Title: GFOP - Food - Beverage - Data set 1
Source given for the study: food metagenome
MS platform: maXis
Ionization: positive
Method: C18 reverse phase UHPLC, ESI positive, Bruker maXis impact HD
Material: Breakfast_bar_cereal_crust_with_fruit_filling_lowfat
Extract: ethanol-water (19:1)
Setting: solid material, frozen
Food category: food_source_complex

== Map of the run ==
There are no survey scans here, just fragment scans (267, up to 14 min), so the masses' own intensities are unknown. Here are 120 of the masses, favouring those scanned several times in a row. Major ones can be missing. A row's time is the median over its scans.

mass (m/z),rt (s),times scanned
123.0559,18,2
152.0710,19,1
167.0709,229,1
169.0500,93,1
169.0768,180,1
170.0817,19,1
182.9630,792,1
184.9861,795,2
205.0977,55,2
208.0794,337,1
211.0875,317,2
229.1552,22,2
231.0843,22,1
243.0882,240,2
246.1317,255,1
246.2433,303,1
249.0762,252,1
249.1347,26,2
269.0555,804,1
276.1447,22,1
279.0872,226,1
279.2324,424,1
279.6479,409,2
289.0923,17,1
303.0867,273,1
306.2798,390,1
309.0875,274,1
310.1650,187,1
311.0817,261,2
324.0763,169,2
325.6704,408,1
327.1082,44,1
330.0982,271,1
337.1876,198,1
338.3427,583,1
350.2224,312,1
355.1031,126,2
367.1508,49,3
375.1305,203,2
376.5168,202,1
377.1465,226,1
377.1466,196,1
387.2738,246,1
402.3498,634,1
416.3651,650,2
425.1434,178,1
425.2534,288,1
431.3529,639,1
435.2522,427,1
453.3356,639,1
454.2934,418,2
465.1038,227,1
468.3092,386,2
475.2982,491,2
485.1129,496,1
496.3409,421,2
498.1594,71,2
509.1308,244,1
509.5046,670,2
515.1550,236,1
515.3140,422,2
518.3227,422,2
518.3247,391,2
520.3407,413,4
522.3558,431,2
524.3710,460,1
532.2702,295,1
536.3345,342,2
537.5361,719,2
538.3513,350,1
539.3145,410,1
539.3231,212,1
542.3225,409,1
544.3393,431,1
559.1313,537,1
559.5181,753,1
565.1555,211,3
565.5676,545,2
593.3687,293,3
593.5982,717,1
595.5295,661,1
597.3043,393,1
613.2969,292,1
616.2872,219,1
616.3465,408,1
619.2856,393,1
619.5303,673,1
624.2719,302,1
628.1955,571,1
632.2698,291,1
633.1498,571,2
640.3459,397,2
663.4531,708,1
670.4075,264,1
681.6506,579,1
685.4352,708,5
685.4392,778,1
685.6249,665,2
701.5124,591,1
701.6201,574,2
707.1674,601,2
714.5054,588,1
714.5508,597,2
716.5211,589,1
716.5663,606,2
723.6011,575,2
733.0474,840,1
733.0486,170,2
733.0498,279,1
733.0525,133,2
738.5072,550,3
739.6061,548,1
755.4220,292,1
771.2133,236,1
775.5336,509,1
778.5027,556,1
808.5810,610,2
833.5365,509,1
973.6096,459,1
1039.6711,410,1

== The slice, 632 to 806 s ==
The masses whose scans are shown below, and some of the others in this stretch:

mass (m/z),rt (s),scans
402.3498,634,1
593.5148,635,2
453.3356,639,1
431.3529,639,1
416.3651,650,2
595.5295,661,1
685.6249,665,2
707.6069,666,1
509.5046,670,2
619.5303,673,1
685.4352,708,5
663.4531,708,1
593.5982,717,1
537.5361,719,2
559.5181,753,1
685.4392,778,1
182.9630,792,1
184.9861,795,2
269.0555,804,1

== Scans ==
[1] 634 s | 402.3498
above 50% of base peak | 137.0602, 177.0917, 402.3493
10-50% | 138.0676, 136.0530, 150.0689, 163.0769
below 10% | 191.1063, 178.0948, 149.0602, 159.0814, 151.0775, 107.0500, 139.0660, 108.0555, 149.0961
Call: Formula candidates: C23H49NO2P+, score 0.11.

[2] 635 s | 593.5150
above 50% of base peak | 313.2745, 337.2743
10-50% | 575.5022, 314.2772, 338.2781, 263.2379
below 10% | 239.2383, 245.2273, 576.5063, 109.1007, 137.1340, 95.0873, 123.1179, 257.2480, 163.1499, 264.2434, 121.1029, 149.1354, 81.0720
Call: Best ion formula, uncertain: C37H69O5+.
Peak assignments:
m/z 109.1007 C8H13+
m/z 123.1179 C9H15+
m/z 137.1340 C10H17+
m/z 239.2383 C16H31O+
m/z 245.2273 C18H29+
m/z 257.2480 C16H33O2+
m/z 263.2379 C18H31O+
m/z 313.2745 C19H37O3+
m/z 337.2743 C21H37O3+

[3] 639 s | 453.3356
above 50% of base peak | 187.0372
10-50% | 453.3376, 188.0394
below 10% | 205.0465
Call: Best ion formula, uncertain: C28H46NaO3+.
Possible structures for C28H46O3 [M+Na]+ (probability):
Cc1c(O)cc2c(c1C=O)OC(C)(CCCC(C)CCCC(C)CCCC(C)C)CC2: 0.11
Cc1cc(O)c(C=O)c2c1OC(C)(CCCC(C)CCCC(C)CCCC(C)C)CC2: 0.10
CC(=O)c1c(O)ccc2c1OC(C)(CCCC(C)CCCC(C)CCCC(C)C)CC2: 0.06
CC(=O)c1cc2c(cc1O)OC(C)(CCCC(C)CCCC(C)CCCC(C)C)CC2: 0.04
none of these: 0.69
Peak assignments:
m/z 187.0372 C9H8NaO3+
m/z 453.3376 C28H46NaO3+ (precursor)

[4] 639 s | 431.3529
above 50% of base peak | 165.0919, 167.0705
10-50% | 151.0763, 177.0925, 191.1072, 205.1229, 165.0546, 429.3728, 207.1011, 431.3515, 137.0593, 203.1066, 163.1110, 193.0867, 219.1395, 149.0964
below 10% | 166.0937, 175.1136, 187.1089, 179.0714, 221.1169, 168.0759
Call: Best ion formula, uncertain: C28H47O3+. This scan alone may not settle the call.
Possible structures for C28H46O3 [M+H]+ (probability):
CC1=C(C)C2=C(CCC(C)(CCCC(C)CCCC(C)CCCC(C)C)O2)C(=O)C1=O: 0.07
CC(=CCC1=C(O)C(C)=C(C)C(=O)C1=O)CCCC(C)CCCC(C)CCCC(C)C: 0.04
Cc1c(O)cc2c(c1C)OC(C)(CCCC(C)CCCC(C)CCCC(C)C)CC2=O: 0.03
none of these: 0.86
Peak assignments:
m/z 149.0964 C10H13O+
m/z 151.0763 C9H11O2+
m/z 165.0546 C9H9O3+
m/z 165.0919 C10H13O2+
m/z 167.0705 C9H11O3+
m/z 175.1136 C12H15O+
m/z 177.0925 C11H13O2+
m/z 179.0714 C10H11O3+
m/z 191.1072 C12H15O2+
m/z 193.0867 C11H13O3+
m/z 205.1229 C13H17O2+
m/z 219.1395 C14H19O2+
m/z 431.3515 C28H47O3+ (precursor)

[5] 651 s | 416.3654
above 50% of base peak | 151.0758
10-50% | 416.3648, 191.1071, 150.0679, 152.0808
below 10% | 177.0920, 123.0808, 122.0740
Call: Formula candidates: C24H51NO2P+, score 0.14.

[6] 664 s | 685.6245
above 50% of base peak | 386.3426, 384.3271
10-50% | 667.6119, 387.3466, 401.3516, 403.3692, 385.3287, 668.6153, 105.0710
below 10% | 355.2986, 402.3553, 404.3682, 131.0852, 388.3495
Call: Best ion formula, uncertain: C44H81N2O3+.
Possible structures for C44H80N2O3 [M+H]+ (probability):
CCCCCCCCCCCCCCCCCC(=O)NCc1cccc(CNC(=O)CCCCCCCCCCC(O)CCCCCC)c1: 0.26
none of these: 0.74
Peak assignments:
m/z 105.0710 C8H9+
m/z 355.2986 C20H39N2O3+
m/z 384.3271 C26H42NO+
m/z 386.3426 C26H44NO+
m/z 403.3692 C26H47N2O+

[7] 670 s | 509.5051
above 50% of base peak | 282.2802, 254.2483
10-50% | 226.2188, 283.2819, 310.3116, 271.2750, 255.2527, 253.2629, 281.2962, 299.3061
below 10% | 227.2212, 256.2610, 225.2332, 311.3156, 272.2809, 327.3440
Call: Tentatively N-[2-(tetradecanoylamino)ethyl]hexadecanamide, CCCCCCCCCCCCCCCC(=O)NCCNC(=O)CCCCCCCCCCCCC or a related isomer (C32H64N2O2, [M+H]+). Class: Fatty Acyls.
Peak assignments:
m/z 225.2332 C14H29N2+
m/z 226.2188 C14H28NO+
m/z 254.2483 C16H32NO+
m/z 271.2750 C16H35N2O+
m/z 281.2962 C18H37N2+
m/z 282.2802 C18H36NO+
m/z 299.3061 C18H39N2O+
m/z 310.3116 C20H40NO+

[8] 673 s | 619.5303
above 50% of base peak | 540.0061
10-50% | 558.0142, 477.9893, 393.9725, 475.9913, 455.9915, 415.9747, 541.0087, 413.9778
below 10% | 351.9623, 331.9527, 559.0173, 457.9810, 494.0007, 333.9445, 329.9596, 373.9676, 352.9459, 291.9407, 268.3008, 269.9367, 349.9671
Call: Best ion formula, uncertain: C39H71O5+. Some main peaks are unassigned, so the spectrum may be mixed.

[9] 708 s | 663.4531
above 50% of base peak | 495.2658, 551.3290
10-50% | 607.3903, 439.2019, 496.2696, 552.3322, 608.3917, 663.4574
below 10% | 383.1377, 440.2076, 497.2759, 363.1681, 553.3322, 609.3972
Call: Best ion formula, uncertain: C42H64O4P+. This ion alone may not settle the call.
Peak assignments:
m/z 495.2658 C30H40O4P+
m/z 551.3290 C34H48O4P+
m/z 663.4574 C42H64O4P+ (precursor)

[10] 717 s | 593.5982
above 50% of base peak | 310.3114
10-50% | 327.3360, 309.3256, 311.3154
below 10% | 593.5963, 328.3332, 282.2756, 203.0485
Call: Best ion formula, uncertain: C38H77N2O2+. The call may need more than this one scan.
Possible structures for C38H76N2O2 [M+H]+ (probability):
CCCCCCCCCCCCCCCCCC(=O)NCCNC(=O)CCCCCCCCCCCCCCCCC: 0.45
N-(2-aminoethyl)-N-octadecanoyloctadecanamide, CCCCCCCCCCCCCCCCCC(=O)N(CCN)C(=O)CCCCCCCCCCCCCCCCC: 0.03
none of these: 0.52
Peak assignments:
m/z 310.3114 C20H40NO+
m/z 593.5963 C38H77N2O2+ (precursor)

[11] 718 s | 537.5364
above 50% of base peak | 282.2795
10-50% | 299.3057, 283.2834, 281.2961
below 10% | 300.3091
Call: Tentatively N-[2-(hexadecanoylamino)ethyl]hexadecanamide, CCCCCCCCCCCCCCCC(=O)NCCNC(=O)CCCCCCCCCCCCCCC or a related isomer (C34H68N2O2, [M+H]+). Class: Fatty Acyls.
Peak assignments:
m/z 281.2961 C18H37N2+
m/z 282.2795 C18H36NO+
m/z 299.3057 C18H39N2O+

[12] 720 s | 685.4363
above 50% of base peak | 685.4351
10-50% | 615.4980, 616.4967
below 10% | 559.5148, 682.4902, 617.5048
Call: Best ion formula, uncertain: C42H63NaO4P+. This ion alone may not settle the call.

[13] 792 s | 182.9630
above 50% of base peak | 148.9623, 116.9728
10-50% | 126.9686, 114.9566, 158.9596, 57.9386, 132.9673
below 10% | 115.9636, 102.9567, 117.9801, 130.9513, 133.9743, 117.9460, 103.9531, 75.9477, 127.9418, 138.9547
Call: Reads as inorganic or metal-containing ion.

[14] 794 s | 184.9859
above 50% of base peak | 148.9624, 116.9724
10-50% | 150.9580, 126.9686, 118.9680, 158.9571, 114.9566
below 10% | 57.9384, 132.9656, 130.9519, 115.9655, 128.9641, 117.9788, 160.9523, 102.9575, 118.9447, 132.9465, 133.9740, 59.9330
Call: Reads as inorganic or metal-containing ion.

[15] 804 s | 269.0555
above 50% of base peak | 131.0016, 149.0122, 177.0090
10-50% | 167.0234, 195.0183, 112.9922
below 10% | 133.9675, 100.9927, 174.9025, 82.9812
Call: Reads as metal adduct ion.

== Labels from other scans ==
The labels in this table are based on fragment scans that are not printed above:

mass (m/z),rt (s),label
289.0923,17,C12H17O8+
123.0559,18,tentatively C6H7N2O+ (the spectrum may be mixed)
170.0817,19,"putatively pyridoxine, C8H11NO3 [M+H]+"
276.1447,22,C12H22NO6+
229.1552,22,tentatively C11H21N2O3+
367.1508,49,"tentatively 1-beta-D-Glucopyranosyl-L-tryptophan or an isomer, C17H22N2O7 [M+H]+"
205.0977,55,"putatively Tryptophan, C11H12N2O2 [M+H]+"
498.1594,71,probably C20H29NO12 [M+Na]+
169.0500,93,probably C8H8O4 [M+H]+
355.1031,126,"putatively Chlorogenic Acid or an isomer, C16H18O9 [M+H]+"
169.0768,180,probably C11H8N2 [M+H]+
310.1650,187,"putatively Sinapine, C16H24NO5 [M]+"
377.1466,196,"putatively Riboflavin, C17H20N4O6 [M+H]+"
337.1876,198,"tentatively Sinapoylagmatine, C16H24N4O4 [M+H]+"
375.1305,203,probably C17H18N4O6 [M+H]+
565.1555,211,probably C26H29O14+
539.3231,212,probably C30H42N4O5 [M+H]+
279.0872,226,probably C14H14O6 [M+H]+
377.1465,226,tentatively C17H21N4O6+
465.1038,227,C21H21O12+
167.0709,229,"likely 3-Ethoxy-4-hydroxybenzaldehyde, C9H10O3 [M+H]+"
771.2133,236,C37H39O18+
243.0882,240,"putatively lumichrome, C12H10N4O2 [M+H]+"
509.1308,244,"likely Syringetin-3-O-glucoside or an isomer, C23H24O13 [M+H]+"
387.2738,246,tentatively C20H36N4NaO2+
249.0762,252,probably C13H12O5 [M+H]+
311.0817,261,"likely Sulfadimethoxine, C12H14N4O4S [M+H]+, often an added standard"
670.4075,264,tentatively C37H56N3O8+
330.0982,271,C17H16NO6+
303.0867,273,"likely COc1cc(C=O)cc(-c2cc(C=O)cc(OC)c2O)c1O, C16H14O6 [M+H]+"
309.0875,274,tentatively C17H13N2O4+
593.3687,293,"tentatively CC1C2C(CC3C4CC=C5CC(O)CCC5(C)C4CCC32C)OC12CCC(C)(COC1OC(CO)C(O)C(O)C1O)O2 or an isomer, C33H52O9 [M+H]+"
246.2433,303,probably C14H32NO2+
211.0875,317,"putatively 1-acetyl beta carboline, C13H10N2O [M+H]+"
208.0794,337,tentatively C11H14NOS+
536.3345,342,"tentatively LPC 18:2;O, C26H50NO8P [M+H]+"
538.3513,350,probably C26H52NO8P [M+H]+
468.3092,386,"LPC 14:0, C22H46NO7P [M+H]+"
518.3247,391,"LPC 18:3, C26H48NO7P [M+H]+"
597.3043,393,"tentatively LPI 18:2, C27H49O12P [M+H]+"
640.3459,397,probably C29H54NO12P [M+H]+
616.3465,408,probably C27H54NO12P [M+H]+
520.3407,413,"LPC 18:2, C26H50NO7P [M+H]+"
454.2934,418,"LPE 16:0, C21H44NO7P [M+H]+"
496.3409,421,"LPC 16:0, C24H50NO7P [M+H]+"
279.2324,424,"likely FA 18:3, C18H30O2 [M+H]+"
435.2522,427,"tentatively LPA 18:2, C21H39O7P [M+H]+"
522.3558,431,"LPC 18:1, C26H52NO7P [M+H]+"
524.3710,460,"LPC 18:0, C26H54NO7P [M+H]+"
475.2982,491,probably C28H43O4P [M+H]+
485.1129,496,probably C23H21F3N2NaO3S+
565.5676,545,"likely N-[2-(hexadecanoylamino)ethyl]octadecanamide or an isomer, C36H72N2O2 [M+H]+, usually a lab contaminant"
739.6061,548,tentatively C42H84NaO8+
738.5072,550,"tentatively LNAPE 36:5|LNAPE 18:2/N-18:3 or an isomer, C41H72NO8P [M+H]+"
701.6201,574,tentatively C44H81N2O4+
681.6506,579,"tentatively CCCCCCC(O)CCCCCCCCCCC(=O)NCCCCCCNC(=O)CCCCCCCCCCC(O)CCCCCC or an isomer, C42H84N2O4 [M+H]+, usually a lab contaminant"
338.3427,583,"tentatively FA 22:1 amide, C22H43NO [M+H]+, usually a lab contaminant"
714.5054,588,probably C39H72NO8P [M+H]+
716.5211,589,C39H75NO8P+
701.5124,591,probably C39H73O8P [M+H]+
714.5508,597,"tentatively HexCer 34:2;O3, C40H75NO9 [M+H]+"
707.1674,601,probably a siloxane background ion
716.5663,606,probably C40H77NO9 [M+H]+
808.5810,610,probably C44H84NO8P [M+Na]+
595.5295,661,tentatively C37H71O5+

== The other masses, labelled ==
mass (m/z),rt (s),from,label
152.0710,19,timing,probably [M+H-H2O]+ of the molecule that gives 170.0817 (putatively pyridoxine)
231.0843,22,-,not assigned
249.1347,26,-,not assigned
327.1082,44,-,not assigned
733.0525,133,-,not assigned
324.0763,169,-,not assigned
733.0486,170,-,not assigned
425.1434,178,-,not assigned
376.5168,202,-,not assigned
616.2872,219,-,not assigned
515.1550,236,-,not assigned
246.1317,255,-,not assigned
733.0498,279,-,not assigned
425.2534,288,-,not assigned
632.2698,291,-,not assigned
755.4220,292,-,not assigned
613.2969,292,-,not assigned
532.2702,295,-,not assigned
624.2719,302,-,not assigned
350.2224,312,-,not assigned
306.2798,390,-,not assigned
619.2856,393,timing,probably [M+Na]+ of the molecule that gives 597.3043 (tentatively LPI 18:2)
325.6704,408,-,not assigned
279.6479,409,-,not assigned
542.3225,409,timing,probably [M+Na]+ of the molecule that gives 520.3407 (LPC 18:2)
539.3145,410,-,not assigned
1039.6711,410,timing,probably [2M+H]+ of the molecule that gives 520.3407 (LPC 18:2)
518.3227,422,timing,probably [M+Na]+ of the molecule that gives 496.3409 (LPC 16:0)
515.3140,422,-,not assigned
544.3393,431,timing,probably [M+Na]+ of the molecule that gives 522.3558 (LPC 18:1)
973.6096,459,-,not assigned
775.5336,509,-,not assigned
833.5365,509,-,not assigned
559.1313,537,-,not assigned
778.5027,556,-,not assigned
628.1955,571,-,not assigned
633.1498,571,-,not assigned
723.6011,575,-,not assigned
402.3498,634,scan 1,not assigned
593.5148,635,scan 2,tentatively C37H69O5+
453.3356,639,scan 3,tentatively C28H46NaO3+
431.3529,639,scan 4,tentatively C28H47O3+
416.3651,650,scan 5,not assigned
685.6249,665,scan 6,tentatively C44H81N2O3+
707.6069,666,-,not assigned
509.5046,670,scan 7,"tentatively N-[2-(tetradecanoylamino)ethyl]hexadecanamide or an isomer, C32H64N2O2 [M+H]+, usually a lab contaminant"
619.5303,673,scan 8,tentatively C39H71O5+ (the spectrum may be mixed)
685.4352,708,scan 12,tentatively C42H63NaO4P+
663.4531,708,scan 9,tentatively C42H64O4P+
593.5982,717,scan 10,tentatively C38H77N2O2+
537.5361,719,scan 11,"tentatively N-[2-(hexadecanoylamino)ethyl]hexadecanamide or an isomer, C34H68N2O2 [M+H]+, usually a lab contaminant"
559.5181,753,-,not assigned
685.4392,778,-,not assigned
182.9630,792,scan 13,probably an inorganic or metal-containing ion
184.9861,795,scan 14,probably an inorganic or metal-containing ion
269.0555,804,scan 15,probably a metal adduct ion
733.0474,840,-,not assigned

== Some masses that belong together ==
- At 19 s, 2 masses probably come from one molecule, putatively pyridoxine (C8H11NO3): 170.0817 [M+H]+ and 152.0710 [M+H-H2O]+.
- At 393 s, 2 masses probably come from one molecule, tentatively LPI 18:2 (C27H49O12P): 597.3043 [M+H]+ and 619.2856 [M+Na]+.
- At 413 s, 3 masses probably come from one molecule, LPC 18:2 (C26H50NO7P): 520.3407 [M+H]+, 542.3225 [M+Na]+ and 1039.6711 [2M+H]+.
- At 421 s, 2 masses probably come from one molecule, LPC 16:0 (C24H50NO7P): 496.3409 [M+H]+ and 518.3227 [M+Na]+.
- At 431 s, 2 masses probably come from one molecule, LPC 18:1 (C26H52NO7P): 522.3558 [M+H]+ and 544.3393 [M+Na]+.